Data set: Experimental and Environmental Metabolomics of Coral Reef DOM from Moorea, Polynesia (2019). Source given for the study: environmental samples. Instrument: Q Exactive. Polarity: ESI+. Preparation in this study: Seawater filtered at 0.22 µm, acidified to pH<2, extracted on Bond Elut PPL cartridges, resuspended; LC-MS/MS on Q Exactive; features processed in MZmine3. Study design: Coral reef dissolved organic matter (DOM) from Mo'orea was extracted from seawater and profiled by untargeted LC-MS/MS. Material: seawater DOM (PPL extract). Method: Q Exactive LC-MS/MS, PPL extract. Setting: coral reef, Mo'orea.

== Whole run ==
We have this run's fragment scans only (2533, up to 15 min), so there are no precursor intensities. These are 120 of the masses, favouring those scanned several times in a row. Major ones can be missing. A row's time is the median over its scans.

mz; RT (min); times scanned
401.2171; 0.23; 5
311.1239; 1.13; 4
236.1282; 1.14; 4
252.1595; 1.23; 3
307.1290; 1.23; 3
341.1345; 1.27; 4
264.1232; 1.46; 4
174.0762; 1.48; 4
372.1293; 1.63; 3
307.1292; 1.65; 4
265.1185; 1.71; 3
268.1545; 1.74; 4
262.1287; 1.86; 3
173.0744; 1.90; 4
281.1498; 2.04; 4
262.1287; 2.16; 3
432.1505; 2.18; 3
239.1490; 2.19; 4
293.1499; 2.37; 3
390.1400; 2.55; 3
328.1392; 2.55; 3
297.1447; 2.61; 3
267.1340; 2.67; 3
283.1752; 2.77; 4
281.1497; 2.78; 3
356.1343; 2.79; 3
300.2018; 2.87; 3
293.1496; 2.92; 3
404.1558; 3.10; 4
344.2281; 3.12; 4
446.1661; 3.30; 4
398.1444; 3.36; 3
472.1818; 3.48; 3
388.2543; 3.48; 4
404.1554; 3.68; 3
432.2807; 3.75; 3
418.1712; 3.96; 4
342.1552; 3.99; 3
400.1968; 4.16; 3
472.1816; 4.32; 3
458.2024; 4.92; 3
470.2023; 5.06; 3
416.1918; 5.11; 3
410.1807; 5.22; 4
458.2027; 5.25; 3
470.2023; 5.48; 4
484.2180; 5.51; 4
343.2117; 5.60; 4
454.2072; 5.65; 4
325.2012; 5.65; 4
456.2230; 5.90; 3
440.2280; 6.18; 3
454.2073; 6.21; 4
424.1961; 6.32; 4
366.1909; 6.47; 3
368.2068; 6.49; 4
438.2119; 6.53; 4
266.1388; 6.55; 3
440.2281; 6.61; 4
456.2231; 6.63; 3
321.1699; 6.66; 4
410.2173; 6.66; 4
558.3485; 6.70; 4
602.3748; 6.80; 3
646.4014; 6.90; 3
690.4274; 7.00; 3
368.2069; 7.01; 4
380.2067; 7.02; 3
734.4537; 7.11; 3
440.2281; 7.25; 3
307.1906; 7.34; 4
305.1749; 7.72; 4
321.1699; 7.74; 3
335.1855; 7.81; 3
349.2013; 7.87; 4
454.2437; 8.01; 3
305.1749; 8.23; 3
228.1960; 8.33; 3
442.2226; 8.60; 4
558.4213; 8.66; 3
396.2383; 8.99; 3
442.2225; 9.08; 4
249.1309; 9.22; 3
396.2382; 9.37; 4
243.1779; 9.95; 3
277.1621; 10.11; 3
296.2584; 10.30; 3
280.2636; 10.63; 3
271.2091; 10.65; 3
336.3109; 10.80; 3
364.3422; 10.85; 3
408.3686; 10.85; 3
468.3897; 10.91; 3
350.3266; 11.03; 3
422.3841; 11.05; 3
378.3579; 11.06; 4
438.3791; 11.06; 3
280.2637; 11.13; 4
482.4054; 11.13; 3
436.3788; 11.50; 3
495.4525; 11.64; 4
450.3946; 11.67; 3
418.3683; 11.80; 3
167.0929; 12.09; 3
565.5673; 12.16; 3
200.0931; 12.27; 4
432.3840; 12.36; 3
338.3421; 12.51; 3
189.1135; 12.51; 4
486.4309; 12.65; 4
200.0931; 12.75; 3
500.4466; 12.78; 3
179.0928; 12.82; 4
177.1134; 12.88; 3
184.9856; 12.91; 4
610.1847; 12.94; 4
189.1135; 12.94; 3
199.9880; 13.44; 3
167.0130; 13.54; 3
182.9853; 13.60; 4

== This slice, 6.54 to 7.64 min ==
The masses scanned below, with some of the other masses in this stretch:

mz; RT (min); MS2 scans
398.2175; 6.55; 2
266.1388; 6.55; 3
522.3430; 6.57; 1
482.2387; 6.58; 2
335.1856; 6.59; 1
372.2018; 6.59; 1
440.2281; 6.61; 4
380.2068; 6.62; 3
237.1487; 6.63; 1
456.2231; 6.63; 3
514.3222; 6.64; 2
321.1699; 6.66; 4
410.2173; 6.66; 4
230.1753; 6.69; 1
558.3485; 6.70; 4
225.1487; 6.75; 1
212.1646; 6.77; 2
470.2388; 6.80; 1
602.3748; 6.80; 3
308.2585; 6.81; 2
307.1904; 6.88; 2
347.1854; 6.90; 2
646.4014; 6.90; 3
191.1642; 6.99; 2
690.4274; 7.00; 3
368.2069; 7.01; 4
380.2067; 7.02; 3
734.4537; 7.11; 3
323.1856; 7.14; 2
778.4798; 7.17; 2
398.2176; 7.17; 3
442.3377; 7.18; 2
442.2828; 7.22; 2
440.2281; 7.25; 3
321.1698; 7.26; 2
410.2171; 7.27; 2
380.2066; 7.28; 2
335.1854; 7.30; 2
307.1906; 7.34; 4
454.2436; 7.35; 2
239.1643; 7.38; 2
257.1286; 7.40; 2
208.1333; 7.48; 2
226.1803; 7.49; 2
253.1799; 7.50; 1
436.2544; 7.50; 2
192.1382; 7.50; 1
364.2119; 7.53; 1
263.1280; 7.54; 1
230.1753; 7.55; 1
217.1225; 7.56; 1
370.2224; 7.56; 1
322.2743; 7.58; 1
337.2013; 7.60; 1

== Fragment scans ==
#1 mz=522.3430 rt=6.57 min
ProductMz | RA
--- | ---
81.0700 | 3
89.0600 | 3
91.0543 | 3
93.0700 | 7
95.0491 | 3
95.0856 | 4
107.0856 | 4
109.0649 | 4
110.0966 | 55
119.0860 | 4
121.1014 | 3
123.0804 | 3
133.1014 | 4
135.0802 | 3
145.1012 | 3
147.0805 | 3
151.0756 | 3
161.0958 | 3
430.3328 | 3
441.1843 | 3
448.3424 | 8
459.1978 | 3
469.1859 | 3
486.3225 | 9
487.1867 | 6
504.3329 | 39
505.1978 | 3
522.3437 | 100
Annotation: Ion formula C29H48NO7+; adduct and structure open. Confidence 1.00.
Peak assignments:
522.3437: C29H48NO7+ (precursor)
504.3329: C29H46NO6+ loss of H2O
486.3225: C29H44NO5+ loss of 2 H2O
448.3424: C27H46NO4+ loss of C2H2O3
430.3328: C27H44NO3+ loss of C2H4O4
161.0958: C11H13O+
151.0756: C9H11O2+
147.0805: C10H11O+
145.1012: C11H13+
135.0802: C9H11O+
133.1014: C10H13+
123.0804: C8H11O+
121.1014: C9H13+
119.0860: C9H11+
110.0966: C7H12N+
109.0649: C7H9O+
107.0856: C8H11+
95.0856: C7H11+
95.0491: C6H7O+
93.0700: C7H9+
91.0543: C7H7+
81.0700: C6H9+

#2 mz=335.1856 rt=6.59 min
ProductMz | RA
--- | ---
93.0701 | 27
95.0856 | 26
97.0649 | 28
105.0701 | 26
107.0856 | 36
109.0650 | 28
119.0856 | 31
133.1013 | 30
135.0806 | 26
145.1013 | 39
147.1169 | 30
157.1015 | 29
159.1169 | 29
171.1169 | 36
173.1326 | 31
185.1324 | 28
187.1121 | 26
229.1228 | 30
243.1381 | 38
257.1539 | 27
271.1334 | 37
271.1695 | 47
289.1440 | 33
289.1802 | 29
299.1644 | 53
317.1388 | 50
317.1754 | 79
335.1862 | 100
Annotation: Ion formula C19H27O5+; adduct and structure open. Confidence 1.00.
Peak assignments:
335.1862: C19H27O5+ (precursor)
317.1754: C19H25O4+ loss of H2O
299.1644: C19H23O3+ loss of 2 H2O
289.1802: C18H25O3+ loss of CH2O2
289.1440: C17H21O4+ loss of C2H6O
271.1695: C18H23O2+ loss of CH2O2 + H2O
271.1334: C17H19O3+
257.1539: C17H21O2+ loss of C2H6O3
243.1381: C16H19O2+ loss of C3H8O3
229.1228: C15H17O2+ loss of C4H10O3
187.1121: C13H15O+ loss of C6H12O4
185.1324: C14H17+ loss of C5H10O5
173.1326: C13H17+ loss of C6H10O5
171.1169: C13H15+ loss of C6H12O5
159.1169: C12H15+ loss of C7H12O5
157.1015: C12H13+ loss of C7H14O5
147.1169: C11H15+ loss of C8H12O5
145.1013: C11H13+ loss of C8H14O5
135.0806: C9H11O+
133.1013: C10H13+
119.0856: C9H11+
109.0650: C7H9O+
107.0856: C8H11+
105.0701: C8H9+
97.0649: C6H9O+
95.0856: C7H11+
93.0701: C7H9+

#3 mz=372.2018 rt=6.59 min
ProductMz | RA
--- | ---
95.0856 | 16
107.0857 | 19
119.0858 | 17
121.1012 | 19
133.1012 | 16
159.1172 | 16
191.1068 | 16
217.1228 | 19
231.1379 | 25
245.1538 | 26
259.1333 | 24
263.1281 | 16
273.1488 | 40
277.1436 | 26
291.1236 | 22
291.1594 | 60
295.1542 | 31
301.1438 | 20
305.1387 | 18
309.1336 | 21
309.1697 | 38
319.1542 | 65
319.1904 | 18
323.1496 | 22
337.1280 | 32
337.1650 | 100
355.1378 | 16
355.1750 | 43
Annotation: Likely formula C18H26O7 ([M+NH4]+, ion C18H30NO7+). Confidence 0.95.
Peak assignments:
355.1750: C18H27O7+ loss of NH3
337.1650: C18H25O6+ loss of H2O + NH3
323.1496: C17H23O6+
319.1542: C18H23O5+ loss of 2 H2O + NH3
309.1697: C17H25O5+ loss of CH5NO2
309.1336: C16H21O6+
305.1387: C17H21O5+
301.1438: C18H21O4+
295.1542: C16H23O5+ loss of C2H7NO2
291.1594: C17H23O4+
291.1236: C16H19O5+
277.1436: C16H21O4+
273.1488: C17H21O3+
263.1281: C15H19O4+
259.1333: C16H19O3+
245.1538: C16H21O2+
231.1379: C15H19O2+
191.1068: C12H15O2+ loss of C6H15NO5
159.1172: C12H15+
133.1012: C10H13+
121.1012: C9H13+
119.0858: C9H11+
107.0857: C8H11+
95.0856: C7H11+

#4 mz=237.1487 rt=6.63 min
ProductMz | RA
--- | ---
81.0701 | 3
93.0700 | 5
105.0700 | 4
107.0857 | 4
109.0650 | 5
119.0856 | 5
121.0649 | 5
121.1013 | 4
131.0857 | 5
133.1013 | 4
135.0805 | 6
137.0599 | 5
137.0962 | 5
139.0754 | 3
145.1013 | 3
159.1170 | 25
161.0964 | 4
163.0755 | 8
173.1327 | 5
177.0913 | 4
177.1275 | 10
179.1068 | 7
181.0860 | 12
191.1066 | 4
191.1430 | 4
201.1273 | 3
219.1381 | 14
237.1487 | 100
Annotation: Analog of parthenolide (C=C1C(=O)OC2C1CCC(C)=CCCC1(C)OC21); mass difference -12.0000, -C. 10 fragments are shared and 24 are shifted. Likely C14H20O3, observed as [M+H]+. Treat the relationship as a lead only.
Peak assignments:
237.1487: C14H21O3+ (precursor)
219.1381: C14H19O2+ loss of H2O
201.1273: C14H17O+ loss of 2 H2O
191.1430: C13H19O+ loss of CH2O2
191.1066: C12H15O2+ loss of C2H6O
179.1068: C11H15O2+ loss of C3H6O
177.1275: C12H17O+ loss of C2H4O2
177.0913: C11H13O2+ loss of C3H8O
173.1327: C13H17+ loss of CH2O2 + H2O
163.0755: C10H11O2+ loss of C4H10O
161.0964: C11H13O+ loss of C3H8O2
159.1170: C12H15+ loss of C2H6O3
145.1013: C11H13+ loss of C3H8O3
139.0754: C8H11O2+ loss of C6H10O
137.0599: C8H9O2+ loss of C6H12O
135.0805: C9H11O+ loss of C5H10O2
133.1013: C10H13+ loss of C4H8O3
131.0857: C10H11+ loss of C4H10O3
121.1013: C9H13+ loss of C5H8O3
121.0649: C8H9O+ loss of C6H12O2
119.0856: C9H11+ loss of C5H10O3
109.0650: C7H9O+ loss of C7H12O2
107.0857: C8H11+ loss of C6H10O3
105.0700: C8H9+ loss of C6H12O3
93.0700: C7H9+ loss of C7H12O3
81.0701: C6H9+ loss of C8H12O3

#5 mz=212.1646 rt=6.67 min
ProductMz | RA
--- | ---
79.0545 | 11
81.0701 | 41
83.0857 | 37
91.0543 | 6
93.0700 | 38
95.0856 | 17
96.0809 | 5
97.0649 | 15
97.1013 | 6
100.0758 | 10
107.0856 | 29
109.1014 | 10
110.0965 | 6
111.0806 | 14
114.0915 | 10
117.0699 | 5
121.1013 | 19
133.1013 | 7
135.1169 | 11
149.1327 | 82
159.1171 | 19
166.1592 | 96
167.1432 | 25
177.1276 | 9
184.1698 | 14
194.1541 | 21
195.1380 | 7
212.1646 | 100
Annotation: Ion formula C12H22NO2+; adduct and structure open. Confidence 1.00.
Peak assignments:
212.1646: C12H22NO2+ (precursor)
195.1380: C12H19O2+ loss of NH3
194.1541: C12H20NO+ loss of H2O
184.1698: C11H22NO+ loss of CO
177.1276: C12H17O+ loss of H2O + NH3
167.1432: C11H19O+ loss of CH3NO
166.1592: C11H20N+ loss of CH2O2
159.1171: C12H15+ loss of 2 H2O + NH3
149.1327: C11H17+ loss of CH5NO2
135.1169: C10H15+ loss of C2H7NO2
133.1013: C10H13+
121.1013: C9H13+ loss of C3H9NO2
117.0699: C9H9+
114.0915: C6H12NO+ loss of C6H10O
111.0806: C7H11O+ loss of C5H11NO
110.0965: C7H12N+ loss of C5H10O2
109.1014: C8H13+ loss of C4H9NO2
107.0856: C8H11+ loss of C4H11NO2
100.0758: C5H10NO+ loss of C7H12O
97.1013: C7H13+ loss of C5H9NO2
97.0649: C6H9O+ loss of C6H13NO
96.0809: C6H10N+ loss of C6H12O2
95.0856: C7H11+ loss of C5H11NO2
93.0700: C7H9+ loss of C5H13NO2
91.0543: C7H7+
83.0857: C6H11+ loss of C6H11NO2
81.0701: C6H9+ loss of C6H13NO2
79.0545: C6H7+ loss of C6H15NO2

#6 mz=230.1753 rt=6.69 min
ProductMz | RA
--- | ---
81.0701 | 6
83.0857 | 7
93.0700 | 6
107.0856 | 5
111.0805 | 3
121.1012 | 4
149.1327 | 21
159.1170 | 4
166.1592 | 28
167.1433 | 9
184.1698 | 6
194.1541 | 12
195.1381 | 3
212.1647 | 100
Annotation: Likely formula C12H23NO3 ([M+H]+, ion C12H24NO3+). Confidence 0.98. Class: Fatty Acyls.
Peak assignments:
212.1647: C12H22NO2+ loss of H2O
194.1541: C12H20NO+ loss of 2 H2O
184.1698: C11H22NO+ loss of CH2O2
167.1433: C11H19O+ loss of CH5NO2
166.1592: C11H20N+ loss of CH2O2 + H2O
149.1327: C11H17+
121.1012: C9H13+
107.0856: C8H11+
93.0700: C7H9+
83.0857: C6H11+ loss of C6H13NO3
81.0701: C6H9+ loss of C6H15NO3
Candidates for C12H23NO3 [M+H]+, with the chance of each:
12-amino-12-oxododecanoic acid, NC(=O)CCCCCCCCCCC(=O)O (in silico) 21%
none of these 79%

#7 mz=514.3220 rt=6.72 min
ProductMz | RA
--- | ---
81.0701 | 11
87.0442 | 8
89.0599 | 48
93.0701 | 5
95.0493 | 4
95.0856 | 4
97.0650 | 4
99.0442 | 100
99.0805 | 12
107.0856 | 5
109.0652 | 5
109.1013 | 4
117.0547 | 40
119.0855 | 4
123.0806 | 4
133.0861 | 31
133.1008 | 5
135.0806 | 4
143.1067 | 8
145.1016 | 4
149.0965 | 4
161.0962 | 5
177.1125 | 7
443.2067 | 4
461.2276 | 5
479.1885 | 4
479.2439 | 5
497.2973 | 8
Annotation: Likely formula C23H44O11 ([M+NH4]+, ion C23H48NO11+). Confidence 0.93.
Peak assignments:
497.2973: C23H45O11+ loss of NH3
177.1125: C8H17O4+
161.0962: C11H13O+
145.1016: C11H13+
143.1067: C8H15O2+
133.1008: C10H13+
133.0861: C6H13O3+
123.0806: C8H11O+
117.0547: C5H9O3+
109.1013: C8H13+
109.0652: C7H9O+
107.0856: C8H11+
99.0805: C6H11O+
99.0442: C5H7O2+
95.0856: C7H11+
95.0493: C6H7O+
93.0701: C7H9+
89.0599: C4H9O2+
87.0442: C4H7O2+
81.0701: C6H9+

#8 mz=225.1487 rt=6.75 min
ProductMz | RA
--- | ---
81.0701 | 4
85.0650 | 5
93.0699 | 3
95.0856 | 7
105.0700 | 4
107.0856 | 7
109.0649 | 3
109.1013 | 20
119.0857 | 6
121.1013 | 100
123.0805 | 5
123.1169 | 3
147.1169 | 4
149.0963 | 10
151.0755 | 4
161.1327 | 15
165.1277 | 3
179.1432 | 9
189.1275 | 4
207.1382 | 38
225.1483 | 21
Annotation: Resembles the [M+H]+ spectrum of 7-methylidene-10-oxo-4-propan-2-ylundec-5-enoic acid (C=C(C=CC(CCC(=O)O)C(C)C)CCC(C)=O, m/z 253.1798); the precursor differs by -C2H4. (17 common, 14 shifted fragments) That gives C13H20O3 ([M+H]+). The formula is firmer than the structure.
Peak assignments:
225.1483: C13H21O3+ (precursor)
207.1382: C13H19O2+ loss of H2O
189.1275: C13H17O+ loss of 2 H2O
165.1277: C11H17O+ loss of C2H4O2
161.1327: C12H17+ loss of CH2O2 + H2O
151.0755: C9H11O2+ loss of C4H10O
149.0963: C10H13O+ loss of C3H8O2
147.1169: C11H15+ loss of C2H6O3
123.0805: C8H11O+ loss of C5H10O2
121.1013: C9H13+ loss of C4H8O3
119.0857: C9H11+ loss of C4H10O3
109.1013: C8H13+ loss of C5H8O3
109.0649: C7H9O+ loss of C6H12O2
107.0856: C8H11+ loss of C5H10O3
105.0700: C8H9+ loss of C5H12O3
95.0856: C7H11+ loss of C6H10O3
93.0699: C7H9+ loss of C6H12O3
85.0650: C5H9O+ loss of C8H12O2
81.0701: C6H9+ loss of C7H12O3

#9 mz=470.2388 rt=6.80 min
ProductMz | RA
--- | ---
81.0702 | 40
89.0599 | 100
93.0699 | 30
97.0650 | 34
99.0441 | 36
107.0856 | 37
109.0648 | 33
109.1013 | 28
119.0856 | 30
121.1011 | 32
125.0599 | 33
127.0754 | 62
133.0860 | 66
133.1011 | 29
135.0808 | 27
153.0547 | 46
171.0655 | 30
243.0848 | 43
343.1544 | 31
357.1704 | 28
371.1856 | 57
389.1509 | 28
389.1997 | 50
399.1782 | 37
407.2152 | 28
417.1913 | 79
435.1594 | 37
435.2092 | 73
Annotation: Ion formula C23H36NO9+; adduct and structure open. Confidence 0.91.
Peak assignments:
417.1913: C23H29O7+ loss of 2 H2O + NH3
371.1856: C22H27O5+
357.1704: C21H25O5+
343.1544: C20H23O5+
171.0655: C8H11O4+
153.0547: C8H9O3+
135.0808: C9H11O+
133.1011: C10H13+
133.0860: C6H13O3+
127.0754: C7H11O2+
125.0599: C7H9O2+
121.1011: C9H13+
119.0856: C9H11+
109.1013: C8H13+
109.0648: C7H9O+
107.0856: C8H11+
99.0441: C5H7O2+
97.0650: C6H9O+
93.0699: C7H9+
89.0599: C4H9O2+
81.0702: C6H9+

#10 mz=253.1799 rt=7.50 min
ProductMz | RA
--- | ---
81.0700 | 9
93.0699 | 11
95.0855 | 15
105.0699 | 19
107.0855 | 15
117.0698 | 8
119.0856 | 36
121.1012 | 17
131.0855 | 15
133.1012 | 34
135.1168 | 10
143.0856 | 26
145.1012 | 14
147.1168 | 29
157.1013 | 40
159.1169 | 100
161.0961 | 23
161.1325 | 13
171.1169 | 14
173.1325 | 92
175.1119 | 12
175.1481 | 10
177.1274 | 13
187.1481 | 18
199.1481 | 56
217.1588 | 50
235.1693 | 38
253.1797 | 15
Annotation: Likely formula C15H24O3 ([M+H]+, ion C15H25O3+). Confidence 0.84.
Peak assignments:
253.1797: C15H25O3+ (precursor)
235.1693: C15H23O2+ loss of H2O
217.1588: C15H21O+ loss of 2 H2O
199.1481: C15H19+ loss of 3 H2O
187.1481: C14H19+
177.1274: C12H17O+ loss of C3H8O2
175.1481: C13H19+ loss of C2H6O3
175.1119: C12H15O+
173.1325: C13H17+
171.1169: C13H15+
161.1325: C12H17+ loss of C3H8O3
159.1169: C12H15+
157.1013: C12H13+
147.1168: C11H15+ loss of C4H10O3
135.1168: C10H15+ loss of C5H10O3
133.1012: C10H13+ loss of C5H12O3
131.0855: C10H11+
121.1012: C9H13+ loss of C6H12O3
119.0856: C9H11+ loss of C6H14O3
117.0698: C9H9+
107.0855: C8H11+ loss of C7H14O3
105.0699: C8H9+ loss of C7H16O3
95.0855: C7H11+ loss of C8H14O3
93.0699: C7H9+ loss of C8H16O3
81.0700: C6H9+ loss of C9H16O3

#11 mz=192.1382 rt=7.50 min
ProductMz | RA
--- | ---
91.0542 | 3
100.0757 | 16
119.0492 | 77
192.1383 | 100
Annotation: C12H17NO, seen as [M+H]+; assigned to DEET, CCN(CC)C(=O)c1cccc(C)c1. Confidence 0.94. Class: Benzene and substituted derivatives.
Peak assignments:
192.1383: C12H18NO+ (precursor)
119.0492: C8H7O+ (*C(=O)c1cccc(C)c1)
100.0757: C5H10NO+ (*C(=O)N(CC)CC)
Candidates for C12H17NO [M+H]+, with the chance of each:
DEET, CCN(CC)C(=O)c1cccc(C)c1 94%
none of these 6%

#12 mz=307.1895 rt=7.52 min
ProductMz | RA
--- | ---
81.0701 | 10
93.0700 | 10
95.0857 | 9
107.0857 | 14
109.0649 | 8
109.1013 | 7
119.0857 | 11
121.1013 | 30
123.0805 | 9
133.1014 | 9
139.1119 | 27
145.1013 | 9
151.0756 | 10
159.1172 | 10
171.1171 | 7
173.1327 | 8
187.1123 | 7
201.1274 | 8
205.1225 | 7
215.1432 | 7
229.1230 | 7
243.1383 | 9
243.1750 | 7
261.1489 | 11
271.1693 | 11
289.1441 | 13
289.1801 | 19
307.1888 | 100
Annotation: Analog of parthenolide (C=C1C(=O)OC2C1CCC(C)=CCCC1(C)OC21); mass difference +58.0419, +C3H6O. (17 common, 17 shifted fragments) That gives C18H26O4 ([M+H]+). The link is tentative.
Peak assignments:
307.1888: C18H27O4+ (precursor)
289.1801: C18H25O3+ loss of H2O
271.1693: C18H23O2+ loss of 2 H2O
261.1489: C16H21O3+ loss of C2H6O
243.1750: C17H23O+ loss of CH2O2 + H2O
229.1230: C15H17O2+
215.1432: C15H19O+ loss of C3H8O3
205.1225: C13H17O2+ loss of C5H10O2
201.1274: C14H17O+ loss of C4H10O3
187.1123: C13H15O+ loss of C5H12O3
171.1171: C13H15+ loss of C5H12O4
159.1172: C12H15+ loss of C6H12O4
151.0756: C9H11O2+ loss of C9H16O2
145.1013: C11H13+ loss of C7H14O4
139.1119: C9H15O+ loss of C9H12O3
133.1014: C10H13+ loss of C8H14O4
123.0805: C8H11O+ loss of C10H16O3
121.1013: C9H13+ loss of C9H14O4
119.0857: C9H11+ loss of C9H16O4
109.1013: C8H13+ loss of C10H14O4
109.0649: C7H9O+ loss of C11H18O3
107.0857: C8H11+
95.0857: C7H11+
93.0700: C7H9+
81.0701: C6H9+

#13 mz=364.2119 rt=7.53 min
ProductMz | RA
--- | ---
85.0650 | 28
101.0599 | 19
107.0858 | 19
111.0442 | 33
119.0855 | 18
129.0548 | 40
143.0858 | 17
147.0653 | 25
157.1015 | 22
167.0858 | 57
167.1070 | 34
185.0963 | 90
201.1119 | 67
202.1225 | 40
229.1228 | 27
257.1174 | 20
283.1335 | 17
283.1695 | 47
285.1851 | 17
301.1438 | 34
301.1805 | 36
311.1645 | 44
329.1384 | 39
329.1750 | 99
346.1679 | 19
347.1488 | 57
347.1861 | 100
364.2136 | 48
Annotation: Ion formula C20H30NO5+; adduct and structure open. Confidence 1.00.
Peak assignments:
364.2136: C20H30NO5+ (precursor)
347.1861: C20H27O5+ loss of NH3
329.1750: C20H25O4+ loss of H2O + NH3
311.1645: C20H23O3+ loss of 2 H2O + NH3
301.1805: C19H25O3+ loss of CH5NO2
301.1438: C18H21O4+
285.1851: C19H25O2+ loss of CH5NO3
283.1695: C19H23O2+
283.1335: C18H19O3+
229.1228: C15H17O2+ loss of C5H13NO3
202.1225: C13H16NO+ loss of C7H14O4
201.1119: C10H17O4+ loss of C10H13NO
185.0963: C13H13O+ loss of C7H17NO4
167.1070: C10H15O2+ loss of C10H15NO3
167.0858: C13H11+
157.1015: C12H13+
147.0653: C6H11O4+
143.0858: C11H11+
129.0548: C6H9O3+
119.0855: C9H11+
111.0442: C6H7O2+
107.0858: C8H11+
101.0599: C5H9O2+
85.0650: C5H9O+

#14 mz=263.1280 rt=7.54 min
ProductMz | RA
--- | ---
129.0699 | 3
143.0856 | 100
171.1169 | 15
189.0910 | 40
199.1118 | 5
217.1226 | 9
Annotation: Ion formula C15H19O4+; adduct and structure open. Confidence 1.00.
Peak assignments:
217.1226: C14H17O2+ loss of CH2O2
199.1118: C14H15O+ loss of CH2O2 + H2O
189.0910: C12H13O2+ loss of C3H6O2
171.1169: C13H15+ loss of C2H4O4
143.0856: C11H11+ loss of C4H8O4

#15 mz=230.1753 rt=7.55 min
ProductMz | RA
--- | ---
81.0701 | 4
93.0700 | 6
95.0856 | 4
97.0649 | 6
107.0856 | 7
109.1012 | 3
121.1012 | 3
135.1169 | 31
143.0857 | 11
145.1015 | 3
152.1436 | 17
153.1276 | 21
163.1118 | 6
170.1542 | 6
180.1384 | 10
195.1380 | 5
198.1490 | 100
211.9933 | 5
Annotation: Likely formula C12H23NO3 ([M+H]+, ion C12H24NO3+). Confidence 0.99.
Peak assignments:
198.1490: C11H20NO2+ loss of CH4O
195.1380: C12H19O2+ loss of H2O + NH3
180.1384: C11H18NO+
170.1542: C10H20NO+ loss of C2H4O2
163.1118: C11H15O+
153.1276: C10H17O+ loss of C2H7NO2
152.1436: C10H18N+ loss of C2H6O3
135.1169: C10H15+
107.0856: C8H11+
97.0649: C6H9O+ loss of C6H15NO2
95.0856: C7H11+ loss of C5H13NO3
93.0700: C7H9+
81.0701: C6H9+ loss of C6H15NO3

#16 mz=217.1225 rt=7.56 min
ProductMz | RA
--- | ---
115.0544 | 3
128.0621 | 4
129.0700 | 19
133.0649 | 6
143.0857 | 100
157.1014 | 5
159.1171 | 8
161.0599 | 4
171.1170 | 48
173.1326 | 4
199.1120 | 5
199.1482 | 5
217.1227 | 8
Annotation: Ion formula C14H17O2+; adduct and structure open. Confidence 1.00.
Peak assignments:
217.1227: C14H17O2+ (precursor)
199.1120: C14H15O+ loss of H2O
171.1170: C13H15+ loss of CH2O2
161.0599: C10H9O2+ loss of C4H8
159.1171: C12H15+ loss of C2H2O2
157.1014: C12H13+ loss of C2H4O2
143.0857: C11H11+ loss of C3H6O2
133.0649: C9H9O+ loss of C5H8O
129.0700: C10H9+ loss of C4H8O2

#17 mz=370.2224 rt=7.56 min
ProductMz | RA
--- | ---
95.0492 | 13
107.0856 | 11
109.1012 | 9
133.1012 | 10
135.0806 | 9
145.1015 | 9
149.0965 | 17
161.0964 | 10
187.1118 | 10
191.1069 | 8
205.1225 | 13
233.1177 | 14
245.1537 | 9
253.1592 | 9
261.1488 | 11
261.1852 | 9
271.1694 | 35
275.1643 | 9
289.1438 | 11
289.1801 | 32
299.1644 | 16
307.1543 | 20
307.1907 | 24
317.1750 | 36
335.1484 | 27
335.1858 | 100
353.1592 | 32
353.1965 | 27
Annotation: Likely formula C19H28O6 ([M+NH4]+, ion C19H32NO6+). Confidence 0.93.
Peak assignments:
353.1965: C19H29O6+ loss of NH3
335.1858: C19H27O5+ loss of H2O + NH3
317.1750: C19H25O4+ loss of 2 H2O + NH3
307.1907: C18H27O4+ loss of CH5NO2
307.1543: C17H23O5+
299.1644: C19H23O3+
289.1801: C18H25O3+
289.1438: C17H21O4+
275.1643: C17H23O3+
271.1694: C18H23O2+
261.1852: C17H25O2+ loss of C2H7NO4
261.1488: C16H21O3+
253.1592: C18H21O+
245.1537: C16H21O2+
205.1225: C13H17O2+ loss of C6H15NO4
191.1069: C12H15O2+ loss of C7H17NO4
187.1118: C13H15O+
161.0964: C11H13O+
149.0965: C10H13O+
145.1015: C11H13+
135.0806: C9H11O+
133.1012: C10H13+
109.1012: C8H13+
107.0856: C8H11+
95.0492: C6H7O+

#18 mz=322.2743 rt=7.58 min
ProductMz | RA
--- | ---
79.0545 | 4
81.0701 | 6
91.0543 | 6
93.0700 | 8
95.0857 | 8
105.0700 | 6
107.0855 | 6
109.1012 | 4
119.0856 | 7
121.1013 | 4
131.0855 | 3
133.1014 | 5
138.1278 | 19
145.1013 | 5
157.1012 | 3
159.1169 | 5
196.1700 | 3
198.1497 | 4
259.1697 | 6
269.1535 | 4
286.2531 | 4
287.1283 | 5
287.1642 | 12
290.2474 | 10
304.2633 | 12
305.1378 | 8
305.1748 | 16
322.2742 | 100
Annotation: Ion formula C20H36NO2+; adduct and structure open. Confidence 1.00.
Peak assignments:
322.2742: C20H36NO2+ (precursor)
304.2633: C20H34NO+ loss of H2O
290.2474: C19H32NO+ loss of CH4O
286.2531: C20H32N+ loss of 2 H2O
198.1497: C11H20NO2+ loss of C9H16
196.1700: C12H22NO+ loss of C8H14O
159.1169: C12H15+
157.1012: C12H13+
145.1013: C11H13+
138.1278: C9H16N+ loss of C11H20O2
133.1014: C10H13+ loss of C10H23NO2
131.0855: C10H11+
121.1013: C9H13+
119.0856: C9H11+
109.1012: C8H13+
107.0855: C8H11+
105.0700: C8H9+
95.0857: C7H11+
93.0700: C7H9+
91.0543: C7H7+
81.0701: C6H9+
79.0545: C6H7+

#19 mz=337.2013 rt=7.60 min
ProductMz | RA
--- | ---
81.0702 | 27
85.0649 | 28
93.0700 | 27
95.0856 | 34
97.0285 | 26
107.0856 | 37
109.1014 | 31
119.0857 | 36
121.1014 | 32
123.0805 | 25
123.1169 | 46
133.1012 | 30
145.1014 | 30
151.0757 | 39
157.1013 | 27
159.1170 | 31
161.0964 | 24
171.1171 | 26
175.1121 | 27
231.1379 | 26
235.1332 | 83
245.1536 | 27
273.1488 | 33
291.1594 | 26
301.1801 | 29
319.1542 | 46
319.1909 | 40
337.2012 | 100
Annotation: Ion formula C19H29O5+; adduct and structure open. Confidence 1.00.
Peak assignments:
337.2012: C19H29O5+ (precursor)
319.1909: C19H27O4+ loss of H2O
301.1801: C19H25O3+ loss of 2 H2O
291.1594: C17H23O4+ loss of C2H6O
273.1488: C17H21O3+
245.1536: C16H21O2+ loss of C3H8O3
235.1332: C14H19O3+ loss of C5H10O2
231.1379: C15H19O2+ loss of C4H10O3
175.1121: C12H15O+ loss of C7H14O4
171.1171: C13H15+ loss of C6H14O5
161.0964: C11H13O+ loss of C8H16O4
159.1170: C12H15+ loss of C7H14O5
157.1013: C12H13+ loss of C7H16O5
151.0757: C9H11O2+ loss of C10H18O3
145.1014: C11H13+ loss of C8H16O5
133.1012: C10H13+
123.1169: C9H15+
123.0805: C8H11O+
121.1014: C9H13+
119.0857: C9H11+
109.1014: C8H13+
107.0856: C8H11+
97.0285: C5H5O2+
95.0856: C7H11+
93.0700: C7H9+
85.0649: C5H9O+
81.0702: C6H9+

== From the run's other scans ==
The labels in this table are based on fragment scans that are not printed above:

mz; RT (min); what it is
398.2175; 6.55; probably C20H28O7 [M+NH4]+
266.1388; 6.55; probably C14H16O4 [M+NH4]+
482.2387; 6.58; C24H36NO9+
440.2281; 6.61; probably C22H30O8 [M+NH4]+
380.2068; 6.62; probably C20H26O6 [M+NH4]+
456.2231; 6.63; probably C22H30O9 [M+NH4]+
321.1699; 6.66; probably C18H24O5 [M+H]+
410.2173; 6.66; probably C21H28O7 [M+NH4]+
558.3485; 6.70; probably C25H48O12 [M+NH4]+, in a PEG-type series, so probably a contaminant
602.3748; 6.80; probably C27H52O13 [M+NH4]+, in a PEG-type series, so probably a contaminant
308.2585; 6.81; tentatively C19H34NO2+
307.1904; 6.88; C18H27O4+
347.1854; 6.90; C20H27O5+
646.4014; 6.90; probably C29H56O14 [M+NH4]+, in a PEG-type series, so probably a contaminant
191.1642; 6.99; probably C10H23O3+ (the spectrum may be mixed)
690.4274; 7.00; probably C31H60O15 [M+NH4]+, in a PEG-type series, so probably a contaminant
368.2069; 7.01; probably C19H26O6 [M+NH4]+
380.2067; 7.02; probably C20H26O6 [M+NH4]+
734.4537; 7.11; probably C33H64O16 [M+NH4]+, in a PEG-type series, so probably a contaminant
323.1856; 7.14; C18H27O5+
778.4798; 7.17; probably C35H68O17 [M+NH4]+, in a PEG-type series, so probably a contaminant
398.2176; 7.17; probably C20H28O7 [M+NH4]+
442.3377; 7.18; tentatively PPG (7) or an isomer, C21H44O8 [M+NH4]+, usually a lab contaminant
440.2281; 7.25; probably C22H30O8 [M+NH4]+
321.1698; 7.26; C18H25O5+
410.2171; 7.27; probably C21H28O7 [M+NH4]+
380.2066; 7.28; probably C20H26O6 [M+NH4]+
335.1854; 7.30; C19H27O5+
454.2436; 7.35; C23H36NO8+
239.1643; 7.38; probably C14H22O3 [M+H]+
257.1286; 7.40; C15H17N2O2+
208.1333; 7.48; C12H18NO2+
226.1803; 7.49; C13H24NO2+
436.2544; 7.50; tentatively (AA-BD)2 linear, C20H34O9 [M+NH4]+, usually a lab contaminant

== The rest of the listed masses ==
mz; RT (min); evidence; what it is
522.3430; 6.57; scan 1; C29H48NO7+
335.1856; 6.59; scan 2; C19H27O5+
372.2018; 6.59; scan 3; probably C18H26O7 [M+NH4]+
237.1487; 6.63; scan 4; probably C14H20O3 [M+H]+
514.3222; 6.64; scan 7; probably C23H44O11 [M+NH4]+, in a PEG-type series, so probably a contaminant
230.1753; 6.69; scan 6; probably C12H23NO3 [M+H]+
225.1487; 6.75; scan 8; probably C13H20O3 [M+H]+
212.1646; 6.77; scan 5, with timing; probably [M+H-H2O]+ of the molecule that gives 230.1753 (C12H23NO3)
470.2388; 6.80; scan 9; C23H36NO9+
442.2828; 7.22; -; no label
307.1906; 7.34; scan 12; probably C18H26O4 [M+H]+
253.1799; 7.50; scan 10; probably C15H24O3 [M+H]+
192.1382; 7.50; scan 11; DEET, C12H17NO [M+H]+
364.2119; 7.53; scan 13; C20H30NO5+
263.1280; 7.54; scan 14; C15H19O4+
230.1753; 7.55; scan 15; probably C12H23NO3 [M+H]+
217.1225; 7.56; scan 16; C14H17O2+
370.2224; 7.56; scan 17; probably C19H28O6 [M+NH4]+
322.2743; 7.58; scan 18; C20H36NO2+
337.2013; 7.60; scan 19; C19H29O5+

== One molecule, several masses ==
- At 6.69 min, 2 masses probably come from one molecule, C12H23NO3: 230.1753 [M+H]+ and 212.1646 [M+H-H2O]+.